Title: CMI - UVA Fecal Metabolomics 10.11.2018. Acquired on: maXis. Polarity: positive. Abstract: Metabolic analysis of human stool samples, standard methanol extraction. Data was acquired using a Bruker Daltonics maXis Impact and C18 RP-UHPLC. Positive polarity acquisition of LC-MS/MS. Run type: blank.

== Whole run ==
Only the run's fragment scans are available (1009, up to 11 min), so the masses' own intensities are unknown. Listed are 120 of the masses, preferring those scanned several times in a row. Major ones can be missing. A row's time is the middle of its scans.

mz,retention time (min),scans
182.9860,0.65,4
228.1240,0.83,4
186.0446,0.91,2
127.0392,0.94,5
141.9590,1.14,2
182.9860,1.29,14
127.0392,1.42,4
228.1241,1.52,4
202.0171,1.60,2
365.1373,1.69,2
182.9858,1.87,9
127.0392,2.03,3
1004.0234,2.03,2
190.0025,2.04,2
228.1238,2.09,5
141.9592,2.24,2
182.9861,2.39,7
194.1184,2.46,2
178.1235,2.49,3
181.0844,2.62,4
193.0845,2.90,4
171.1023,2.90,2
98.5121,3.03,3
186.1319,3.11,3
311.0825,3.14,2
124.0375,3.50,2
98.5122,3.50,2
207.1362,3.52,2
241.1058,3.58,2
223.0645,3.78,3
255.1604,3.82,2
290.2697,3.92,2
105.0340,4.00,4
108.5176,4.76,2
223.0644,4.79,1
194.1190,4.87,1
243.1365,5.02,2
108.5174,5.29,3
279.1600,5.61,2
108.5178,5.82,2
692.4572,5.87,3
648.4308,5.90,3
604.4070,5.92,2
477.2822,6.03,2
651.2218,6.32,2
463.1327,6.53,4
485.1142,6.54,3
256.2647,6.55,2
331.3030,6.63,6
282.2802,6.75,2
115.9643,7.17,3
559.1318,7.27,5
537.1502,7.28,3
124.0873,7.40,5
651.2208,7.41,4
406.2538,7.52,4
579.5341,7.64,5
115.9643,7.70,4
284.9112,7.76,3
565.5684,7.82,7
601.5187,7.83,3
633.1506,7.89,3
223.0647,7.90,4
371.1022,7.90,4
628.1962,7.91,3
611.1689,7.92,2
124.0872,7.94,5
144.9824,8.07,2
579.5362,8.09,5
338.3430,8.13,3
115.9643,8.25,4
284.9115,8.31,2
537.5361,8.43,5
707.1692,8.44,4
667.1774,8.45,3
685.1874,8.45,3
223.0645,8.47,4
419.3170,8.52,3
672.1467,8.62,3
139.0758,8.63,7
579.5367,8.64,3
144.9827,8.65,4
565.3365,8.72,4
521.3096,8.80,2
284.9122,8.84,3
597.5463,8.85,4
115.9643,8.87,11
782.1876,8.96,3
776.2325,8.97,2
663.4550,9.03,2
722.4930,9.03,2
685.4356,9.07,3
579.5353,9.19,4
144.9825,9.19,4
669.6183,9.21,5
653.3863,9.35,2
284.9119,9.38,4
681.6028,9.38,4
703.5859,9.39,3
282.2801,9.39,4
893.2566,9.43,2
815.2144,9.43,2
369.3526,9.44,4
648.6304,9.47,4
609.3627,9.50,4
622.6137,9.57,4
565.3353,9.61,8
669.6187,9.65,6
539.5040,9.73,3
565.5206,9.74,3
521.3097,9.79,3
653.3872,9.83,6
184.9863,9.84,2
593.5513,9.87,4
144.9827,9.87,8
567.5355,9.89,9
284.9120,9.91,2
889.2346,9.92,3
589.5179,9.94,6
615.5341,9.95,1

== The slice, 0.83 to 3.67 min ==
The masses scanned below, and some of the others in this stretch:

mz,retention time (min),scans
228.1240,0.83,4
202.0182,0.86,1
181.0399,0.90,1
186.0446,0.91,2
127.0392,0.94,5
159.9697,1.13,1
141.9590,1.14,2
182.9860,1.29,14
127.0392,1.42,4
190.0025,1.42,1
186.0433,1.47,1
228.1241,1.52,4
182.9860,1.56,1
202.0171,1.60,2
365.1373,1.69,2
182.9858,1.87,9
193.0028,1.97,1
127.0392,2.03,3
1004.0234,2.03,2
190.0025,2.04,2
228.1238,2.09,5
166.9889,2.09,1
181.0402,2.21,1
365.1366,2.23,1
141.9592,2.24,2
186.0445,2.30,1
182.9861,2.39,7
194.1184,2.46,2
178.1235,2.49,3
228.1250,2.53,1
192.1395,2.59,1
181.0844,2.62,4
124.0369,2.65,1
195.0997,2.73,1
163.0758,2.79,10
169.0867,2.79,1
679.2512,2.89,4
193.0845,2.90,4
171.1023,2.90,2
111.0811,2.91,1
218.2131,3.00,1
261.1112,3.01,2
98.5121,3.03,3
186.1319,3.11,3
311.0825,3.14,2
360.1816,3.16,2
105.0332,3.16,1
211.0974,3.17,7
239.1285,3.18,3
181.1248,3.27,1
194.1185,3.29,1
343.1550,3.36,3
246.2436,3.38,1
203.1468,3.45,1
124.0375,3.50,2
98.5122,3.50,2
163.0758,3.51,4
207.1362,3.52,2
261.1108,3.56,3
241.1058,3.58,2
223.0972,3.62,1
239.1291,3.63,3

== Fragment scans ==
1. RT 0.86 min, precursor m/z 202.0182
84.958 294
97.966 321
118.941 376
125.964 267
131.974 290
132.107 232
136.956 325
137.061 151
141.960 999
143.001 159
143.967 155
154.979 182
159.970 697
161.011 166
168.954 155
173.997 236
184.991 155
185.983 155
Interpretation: Losses from the precursor: NH3 to 184.991, C3H6 to 159.970. No formula scored well. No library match.

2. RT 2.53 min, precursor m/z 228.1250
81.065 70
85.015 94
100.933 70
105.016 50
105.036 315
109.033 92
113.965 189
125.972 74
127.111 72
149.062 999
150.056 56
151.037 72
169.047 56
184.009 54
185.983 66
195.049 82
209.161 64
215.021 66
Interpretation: Ion formula probably C11H18NO4+. Another ion of the same compound would help confirm this. Much of the strong signal is not assigned to this ion.

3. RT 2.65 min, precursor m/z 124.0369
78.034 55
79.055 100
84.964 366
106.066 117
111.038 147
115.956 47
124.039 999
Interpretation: No formula scored well. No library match.

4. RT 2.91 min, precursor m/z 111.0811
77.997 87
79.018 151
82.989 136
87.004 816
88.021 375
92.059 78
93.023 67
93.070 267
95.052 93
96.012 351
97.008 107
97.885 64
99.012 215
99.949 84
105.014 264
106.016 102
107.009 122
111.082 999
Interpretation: Ion formula probably C7H11O+. This scan alone may not settle the call. Much of the strong signal is not assigned to this ion.

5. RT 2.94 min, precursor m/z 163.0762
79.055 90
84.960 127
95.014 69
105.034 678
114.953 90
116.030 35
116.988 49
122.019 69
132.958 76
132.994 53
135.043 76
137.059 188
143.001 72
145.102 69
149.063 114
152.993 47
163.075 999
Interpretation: Ion C10H11O2+, likely [M+H]+ of C10H10O2; structure open.
Candidates for C10H10O2 [M+H]+, with the chance of each:
  0.39 Allyl benzoate, C=CCOC(=O)c1ccccc1
  0.14 1-(7-methoxycyclohepta-1,3,4,6-tetraen-1-yl)ethanone, COC1=CC=C=CC=C1C(C)=O
  0.13 Benzoylacetone, CC(=O)CC(=O)c1ccccc1
  0.34 something else
Assigned peaks:
  163.075 precursor
  137.059 C8H9O2+ loss of C2H2
  135.043 C8H7O2+ loss of C2H4
  105.034 C7H5O+ loss of C3H6O
  79.055 C6H7+ loss of C4H4O2

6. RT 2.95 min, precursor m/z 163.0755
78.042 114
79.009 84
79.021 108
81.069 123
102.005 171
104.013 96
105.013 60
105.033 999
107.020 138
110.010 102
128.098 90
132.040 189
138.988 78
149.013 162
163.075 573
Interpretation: Ion C10H11O2+, likely [M+H]+ of C10H10O2; structure open.
Candidates for C10H10O2 [M+H]+, with the chance of each:
  0.17 3-methyl-2,4-benzodioxepine, CC1OC=c2ccccc2=CO1
  0.10 Benzoylacetone, CC(=O)CC(=O)c1ccccc1
  0.09 5-ethoxy-2-benzofuran, CCOc1ccc2cocc2c1
  0.09 Allyl benzoate, C=CCOC(=O)c1ccccc1
  0.55 something else
Assigned peaks:
  163.075 precursor
  105.033 C7H5O+ loss of C3H6O
  81.069 C6H9+ loss of C4H2O2

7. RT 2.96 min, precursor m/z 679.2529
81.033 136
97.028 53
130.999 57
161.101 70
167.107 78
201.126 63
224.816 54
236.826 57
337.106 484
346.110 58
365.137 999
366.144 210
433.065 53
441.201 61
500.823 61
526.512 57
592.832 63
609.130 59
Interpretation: Ion C38H40NaO10+, likely [2M+Na]+ of C19H20O5; structure open. Another ion of the same compound would help confirm this.
Assigned peaks:
  441.201 C27H30NaO4+
  366.144 C20H23NaO5+•
  201.126 C12H18NaO+
  167.107 C10H15O2+
  97.028 C5H5O2+
  81.033 C5H5O+

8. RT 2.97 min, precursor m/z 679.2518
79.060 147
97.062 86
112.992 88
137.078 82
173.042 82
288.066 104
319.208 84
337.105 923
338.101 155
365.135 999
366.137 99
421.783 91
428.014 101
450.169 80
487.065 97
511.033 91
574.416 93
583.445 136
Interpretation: No formula scored well. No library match.

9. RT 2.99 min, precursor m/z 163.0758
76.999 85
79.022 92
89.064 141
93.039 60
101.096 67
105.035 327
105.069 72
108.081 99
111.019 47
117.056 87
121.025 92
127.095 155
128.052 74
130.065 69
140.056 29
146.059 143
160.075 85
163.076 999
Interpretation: Ion C10H11O2+, likely [M+H]+ of C10H10O2; structure open.

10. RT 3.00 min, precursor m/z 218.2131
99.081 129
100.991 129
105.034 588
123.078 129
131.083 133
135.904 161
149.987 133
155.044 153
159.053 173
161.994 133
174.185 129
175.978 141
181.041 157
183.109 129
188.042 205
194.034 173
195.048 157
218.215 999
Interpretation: No formula scored well. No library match.

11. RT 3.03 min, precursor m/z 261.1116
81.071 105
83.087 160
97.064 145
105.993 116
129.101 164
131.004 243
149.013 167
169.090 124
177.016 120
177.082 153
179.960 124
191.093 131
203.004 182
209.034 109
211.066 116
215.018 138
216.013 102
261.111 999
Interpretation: Low-mass fragments fit 83.087 C6H11+, 81.071 C6H9+. No formula scored well. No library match.

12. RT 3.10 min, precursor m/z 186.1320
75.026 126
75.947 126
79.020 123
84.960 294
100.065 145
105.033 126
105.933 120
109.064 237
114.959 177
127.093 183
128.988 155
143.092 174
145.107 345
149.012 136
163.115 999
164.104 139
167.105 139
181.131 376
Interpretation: No formula scored well. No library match.

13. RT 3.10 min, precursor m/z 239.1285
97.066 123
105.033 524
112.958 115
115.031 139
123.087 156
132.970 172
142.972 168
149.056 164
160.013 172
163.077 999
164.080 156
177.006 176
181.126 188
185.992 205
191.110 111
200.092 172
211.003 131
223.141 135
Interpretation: Ion formula probably C13H19O4+. Much of the strong signal is not assigned to this ion.

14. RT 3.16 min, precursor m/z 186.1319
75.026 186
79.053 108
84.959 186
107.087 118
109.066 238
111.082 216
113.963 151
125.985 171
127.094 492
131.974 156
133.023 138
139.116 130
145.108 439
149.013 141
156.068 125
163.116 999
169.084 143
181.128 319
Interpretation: No formula scored well. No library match.

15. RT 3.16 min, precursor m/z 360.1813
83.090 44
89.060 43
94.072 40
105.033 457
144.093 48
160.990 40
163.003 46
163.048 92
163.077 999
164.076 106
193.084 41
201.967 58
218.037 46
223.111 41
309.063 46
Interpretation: Composition C20H26NO5+; not identified further. This scan alone may not settle the call. Much of the strong signal is not assigned to this ion.

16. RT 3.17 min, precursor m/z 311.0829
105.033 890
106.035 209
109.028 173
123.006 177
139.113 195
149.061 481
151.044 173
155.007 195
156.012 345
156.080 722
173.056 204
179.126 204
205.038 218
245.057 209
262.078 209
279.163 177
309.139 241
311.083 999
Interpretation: Tentatively Sulfadimethoxine, COc1cc(NS(=O)(=O)c2ccc(N)cc2)nc(OC)n1 or a related isomer (C12H14N4O4S, [M+H]+). Class: Benzene and substituted derivatives.
Candidates for C12H14N4O4S [M+H]+, with the chance of each:
  0.32 Sulfadimethoxine, COc1cc(NS(=O)(=O)c2ccc(N)cc2)nc(OC)n1
  0.11 Sulfadoxine, COc1ncnc(NS(=O)(=O)c2ccc(N)cc2)c1OC
  0.57 something else
Assigned peaks:
  311.083 precursor
  245.057 C12H9N2O4+
  173.056 C6H9N2O4+ loss of C6H6N2S
  156.080 C11H10N+ loss of CH5N3O4S
  156.012 C6H6NO2S+ loss of C6H9N3O2
  151.044 C8H9NS+•
  149.061 C9H9O2+ loss of C3H6N4O2S
  123.006 C4HN3O2+•
  109.028 C6H5O2+
  105.033 C7H5O+

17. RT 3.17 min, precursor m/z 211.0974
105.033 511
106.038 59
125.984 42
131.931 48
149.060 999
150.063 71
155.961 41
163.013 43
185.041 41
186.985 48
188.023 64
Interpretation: Ion C11H15O4+, likely [M+H]+ of C11H14O4; structure open. This scan alone may not settle the call.
Candidates for C11H14O4 [M+H]+, with the chance of each:
  0.31 2-(2-Hydroxyethoxy)ethyl benzoate, O=C(OCCOCCO)c1ccccc1
  0.08 2-(methoxymethoxy)ethyl benzoate, COCOCCOC(=O)c1ccccc1
  0.61 something else
Assigned peaks:
  149.060 C9H9O2+ loss of C2H6O2
  105.033 C7H5O+ loss of C4H10O3

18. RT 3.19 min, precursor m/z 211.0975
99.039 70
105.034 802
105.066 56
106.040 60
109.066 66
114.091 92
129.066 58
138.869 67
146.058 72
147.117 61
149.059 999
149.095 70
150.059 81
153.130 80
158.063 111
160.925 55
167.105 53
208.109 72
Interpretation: Ion C11H15O4+, likely [M+H]+ of C11H14O4; structure open.
Candidates for C11H14O4 [M+H]+, with the chance of each:
  0.38 2-(2-Hydroxyethoxy)ethyl benzoate, O=C(OCCOCCO)c1ccccc1
  0.10 2-(methoxymethoxy)ethyl benzoate, COCOCCOC(=O)c1ccccc1
  0.52 something else
Assigned peaks:
  149.095 C10H13O+ loss of CH2O3
  149.059 C9H9O2+ loss of C2H6O2
  109.066 C7H9O+ loss of C4H6O3
  105.034 C7H5O+ loss of C4H10O3

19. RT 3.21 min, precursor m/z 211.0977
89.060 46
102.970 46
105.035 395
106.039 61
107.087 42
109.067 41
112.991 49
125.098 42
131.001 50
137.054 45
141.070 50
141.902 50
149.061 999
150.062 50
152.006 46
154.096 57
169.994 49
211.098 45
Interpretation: Ion C11H15O4+, likely [M+H]+ of C11H14O4; structure open. This scan alone may not settle the call.
Candidates for C11H14O4 [M+H]+, with the chance of each:
  0.31 2-(2-Hydroxyethoxy)ethyl benzoate, O=C(OCCOCCO)c1ccccc1
  0.08 2-(methoxymethoxy)ethyl benzoate, COCOCCOC(=O)c1ccccc1
  0.61 something else
Assigned peaks:
  211.098 precursor
  149.061 C9H9O2+ loss of C2H6O2
  89.060 C4H9O2+ loss of C7H6O2

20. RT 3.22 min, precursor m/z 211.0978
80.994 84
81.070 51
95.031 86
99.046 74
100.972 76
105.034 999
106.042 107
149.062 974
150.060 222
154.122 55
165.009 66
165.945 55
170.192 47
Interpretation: Composition C11H15O4+; not identified further. This scan alone may not settle the call. Much of the strong signal is not assigned to this ion.

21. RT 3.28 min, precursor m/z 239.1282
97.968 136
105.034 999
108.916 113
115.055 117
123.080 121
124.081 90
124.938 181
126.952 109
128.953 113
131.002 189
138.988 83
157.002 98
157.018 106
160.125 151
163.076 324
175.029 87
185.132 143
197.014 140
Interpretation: Ion formula probably C13H19O4+.
Assigned peaks:
  163.076 C10H11O2+ loss of C3H8O2
  160.125 C12H16+•
  123.080 C8H11O+ loss of C5H8O3
  115.055 C9H7+
  105.034 C7H5O+ loss of C6H14O3

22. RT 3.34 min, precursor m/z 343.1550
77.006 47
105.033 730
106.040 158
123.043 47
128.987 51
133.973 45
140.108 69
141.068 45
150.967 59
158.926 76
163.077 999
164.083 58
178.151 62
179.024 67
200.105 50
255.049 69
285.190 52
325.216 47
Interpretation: Likely Di(propylene glycol) dibenzoate, CC(COCC(C)OC(=O)c1ccccc1)OC(=O)c1ccccc1 or a close isomer (C20H22O5, [M+H]+). Class: Benzene and substituted derivatives.
Candidates for C20H22O5 [M+H]+, with the chance of each:
  0.43 Di(propylene glycol) dibenzoate, CC(COCC(C)OC(=O)c1ccccc1)OC(=O)c1ccccc1
  0.11 3-(3-benzoyloxypropoxy)propyl benzoate, O=C(OCCCOCCCOC(=O)c1ccccc1)c1ccccc1
  0.11 2-(2-benzoyloxypropoxy)propyl benzoate, CC(COC(=O)c1ccccc1)OCC(C)OC(=O)c1ccccc1
  0.03 3-(2-benzoyloxypropoxy)propyl benzoate, CC(COCCCOC(=O)c1ccccc1)OC(=O)c1ccccc1
  0.32 something else
Assigned peaks:
  163.077 C10H11O2+ loss of C10H12O3
  123.043 C7H7O2+
  105.033 C7H5O+

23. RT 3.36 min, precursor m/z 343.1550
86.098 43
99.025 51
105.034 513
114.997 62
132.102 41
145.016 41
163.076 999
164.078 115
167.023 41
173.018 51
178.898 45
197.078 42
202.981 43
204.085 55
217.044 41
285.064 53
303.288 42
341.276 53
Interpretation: Tentatively Di(propylene glycol) dibenzoate, CC(COCC(C)OC(=O)c1ccccc1)OC(=O)c1ccccc1 or a related isomer (C20H22O5, [M+H]+).
Candidates for C20H22O5 [M+H]+, with the chance of each:
  0.43 Di(propylene glycol) dibenzoate, CC(COCC(C)OC(=O)c1ccccc1)OC(=O)c1ccccc1
  0.22 2-(2-benzoyloxypropoxy)propyl benzoate, CC(COC(=O)c1ccccc1)OCC(C)OC(=O)c1ccccc1
  0.11 3-(3-benzoyloxypropoxy)propyl benzoate, O=C(OCCCOCCCOC(=O)c1ccccc1)c1ccccc1
  0.24 something else
Assigned peaks:
  163.076 C10H11O2+ loss of C10H12O3
  105.034 C7H5O+

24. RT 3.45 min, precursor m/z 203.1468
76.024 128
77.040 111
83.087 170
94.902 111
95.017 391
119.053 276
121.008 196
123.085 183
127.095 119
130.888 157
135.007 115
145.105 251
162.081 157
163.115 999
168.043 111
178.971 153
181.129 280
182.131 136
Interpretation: Ion formula probably C11H23OS+. This spectrum alone may not be enough to confirm it.

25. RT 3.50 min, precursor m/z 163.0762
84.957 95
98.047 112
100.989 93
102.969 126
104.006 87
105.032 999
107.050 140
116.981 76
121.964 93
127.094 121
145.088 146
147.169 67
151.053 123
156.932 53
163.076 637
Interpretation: Composition C10H11O2+; not identified further.
Assigned peaks:
  163.076 precursor
  107.050 C7H7O+ loss of C3H4O
  105.032 C7H5O+ loss of C3H6O

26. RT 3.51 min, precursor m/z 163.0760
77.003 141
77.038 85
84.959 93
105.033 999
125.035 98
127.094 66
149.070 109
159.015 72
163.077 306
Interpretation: Ion C10H11O2+, likely [M+H]+ of C10H10O2; structure open.
Candidates for C10H10O2 [M+H]+, with the chance of each:
  0.22 1-(7-methoxycyclohepta-1,3,4,6-tetraen-1-yl)ethanone, COC1=CC=C=CC=C1C(C)=O
  0.22 Benzoylacetone, CC(=O)CC(=O)c1ccccc1
  0.10 3-methyl-2,4-benzodioxepine, CC1OC=c2ccccc2=CO1
  0.07 Allyl benzoate, C=CCOC(=O)c1ccccc1
  0.39 something else
Assigned peaks:
  163.077 precursor
  105.033 C7H5O+ loss of C3H6O
  77.038 C6H5+ loss of C4H6O2

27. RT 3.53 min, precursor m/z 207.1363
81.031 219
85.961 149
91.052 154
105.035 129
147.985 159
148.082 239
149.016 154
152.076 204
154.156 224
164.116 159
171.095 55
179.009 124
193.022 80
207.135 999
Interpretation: Composition C11H20NaO2+; not identified further. Another ion of the same compound would help confirm this.

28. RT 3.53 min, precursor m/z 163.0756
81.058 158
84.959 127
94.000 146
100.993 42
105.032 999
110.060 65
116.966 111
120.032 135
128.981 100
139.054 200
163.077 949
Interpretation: Ion formula probably C10H11O2+.

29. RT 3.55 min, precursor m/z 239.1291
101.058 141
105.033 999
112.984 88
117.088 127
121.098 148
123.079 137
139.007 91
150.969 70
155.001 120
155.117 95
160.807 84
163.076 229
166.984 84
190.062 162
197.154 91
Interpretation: Ion C13H19O4+, likely [M+H]+ of C13H18O4; structure open. This scan alone may not settle the call.
Assigned peaks:
  163.076 C10H11O2+ loss of C3H8O2
  105.033 C7H5O+ loss of C6H14O3

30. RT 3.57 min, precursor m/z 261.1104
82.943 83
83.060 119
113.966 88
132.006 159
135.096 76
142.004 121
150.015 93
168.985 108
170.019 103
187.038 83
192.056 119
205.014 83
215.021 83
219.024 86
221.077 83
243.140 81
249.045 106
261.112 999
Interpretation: Ion formula probably C13H18NaO4+. This scan alone may not settle the call.

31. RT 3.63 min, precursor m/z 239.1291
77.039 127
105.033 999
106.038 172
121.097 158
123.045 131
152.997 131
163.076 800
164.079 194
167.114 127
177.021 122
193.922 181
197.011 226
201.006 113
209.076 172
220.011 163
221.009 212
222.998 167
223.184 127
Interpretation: Ion C13H19O4+, likely [M+H]+ of C13H18O4; structure open.

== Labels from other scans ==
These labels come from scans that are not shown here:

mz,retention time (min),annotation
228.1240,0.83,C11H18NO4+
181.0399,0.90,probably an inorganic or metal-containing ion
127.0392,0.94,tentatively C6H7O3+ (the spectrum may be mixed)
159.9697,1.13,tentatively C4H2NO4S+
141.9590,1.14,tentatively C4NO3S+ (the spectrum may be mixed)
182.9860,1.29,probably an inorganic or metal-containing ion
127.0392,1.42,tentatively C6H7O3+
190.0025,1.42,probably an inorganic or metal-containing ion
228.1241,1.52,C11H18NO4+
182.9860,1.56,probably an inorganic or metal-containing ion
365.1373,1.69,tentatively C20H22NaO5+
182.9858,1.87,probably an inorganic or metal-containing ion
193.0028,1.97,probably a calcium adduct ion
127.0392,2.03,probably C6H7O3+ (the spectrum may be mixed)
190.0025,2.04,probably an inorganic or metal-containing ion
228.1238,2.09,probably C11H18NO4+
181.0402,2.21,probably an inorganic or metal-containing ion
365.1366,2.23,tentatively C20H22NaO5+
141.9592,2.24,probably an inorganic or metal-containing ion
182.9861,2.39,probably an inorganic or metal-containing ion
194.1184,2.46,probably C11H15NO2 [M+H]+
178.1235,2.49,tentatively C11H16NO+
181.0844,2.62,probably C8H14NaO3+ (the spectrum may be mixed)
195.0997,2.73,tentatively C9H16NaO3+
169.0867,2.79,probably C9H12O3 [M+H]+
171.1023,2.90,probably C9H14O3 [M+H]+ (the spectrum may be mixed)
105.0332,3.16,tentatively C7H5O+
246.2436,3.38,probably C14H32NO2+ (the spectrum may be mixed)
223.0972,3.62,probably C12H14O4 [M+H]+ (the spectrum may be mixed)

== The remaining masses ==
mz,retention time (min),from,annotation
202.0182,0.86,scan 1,unassigned
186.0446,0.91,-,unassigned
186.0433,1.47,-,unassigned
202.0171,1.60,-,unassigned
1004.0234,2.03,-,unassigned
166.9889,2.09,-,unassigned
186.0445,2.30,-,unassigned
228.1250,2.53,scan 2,tentatively C11H18NO4+ (the spectrum may be mixed)
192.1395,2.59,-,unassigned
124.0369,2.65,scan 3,unassigned
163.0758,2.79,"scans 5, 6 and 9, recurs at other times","probably C10H10O2 [M+H]+ (perhaps background, or a peak's tail)"
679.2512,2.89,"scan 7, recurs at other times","probably C19H20O5 [2M+Na]+ (perhaps background, or a peak's tail)"
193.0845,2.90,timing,probably [M+Na]+ of the molecule that gives 171.1023 (C9H14O3)
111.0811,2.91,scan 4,tentatively C7H11O+ (the spectrum may be mixed)
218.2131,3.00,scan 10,unassigned
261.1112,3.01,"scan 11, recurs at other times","unassigned (perhaps background, or a peak's tail)"
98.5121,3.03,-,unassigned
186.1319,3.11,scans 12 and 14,unassigned
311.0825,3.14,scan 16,"tentatively Sulfadimethoxine or an isomer, C12H14N4O4S [M+H]+, often an added standard"
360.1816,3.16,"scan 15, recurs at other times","probably C20H26NO5+ (the spectrum may be mixed) (perhaps background, or a peak's tail)"
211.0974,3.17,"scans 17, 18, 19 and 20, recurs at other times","probably C11H14O4 [M+H]+ (perhaps background, or a peak's tail)"
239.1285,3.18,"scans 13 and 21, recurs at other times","tentatively C13H19O4+ (the spectrum may be mixed) (perhaps background, or a peak's tail)"
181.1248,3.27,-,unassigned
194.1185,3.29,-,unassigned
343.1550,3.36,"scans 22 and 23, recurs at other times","likely Di(propylene glycol) dibenzoate or an isomer, C20H22O5 [M+H]+, usually a lab contaminant (perhaps background, or a peak's tail)"
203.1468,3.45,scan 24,tentatively C11H23OS+
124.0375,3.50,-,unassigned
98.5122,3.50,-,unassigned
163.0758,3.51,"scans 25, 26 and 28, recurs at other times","probably C10H10O2 [M+H]+ (perhaps background, or a peak's tail)"
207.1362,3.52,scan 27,probably C11H20NaO2+
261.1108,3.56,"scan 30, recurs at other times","tentatively C13H18NaO4+ (perhaps background, or a peak's tail)"
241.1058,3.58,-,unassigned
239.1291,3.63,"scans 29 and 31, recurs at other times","probably C13H18O4 [M+H]+ (perhaps background, or a peak's tail)"

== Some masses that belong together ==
- At 2.90 min, 2 masses probably come from one molecule, C9H14O3: 171.1023 [M+H]+ and 193.0845 [M+Na]+.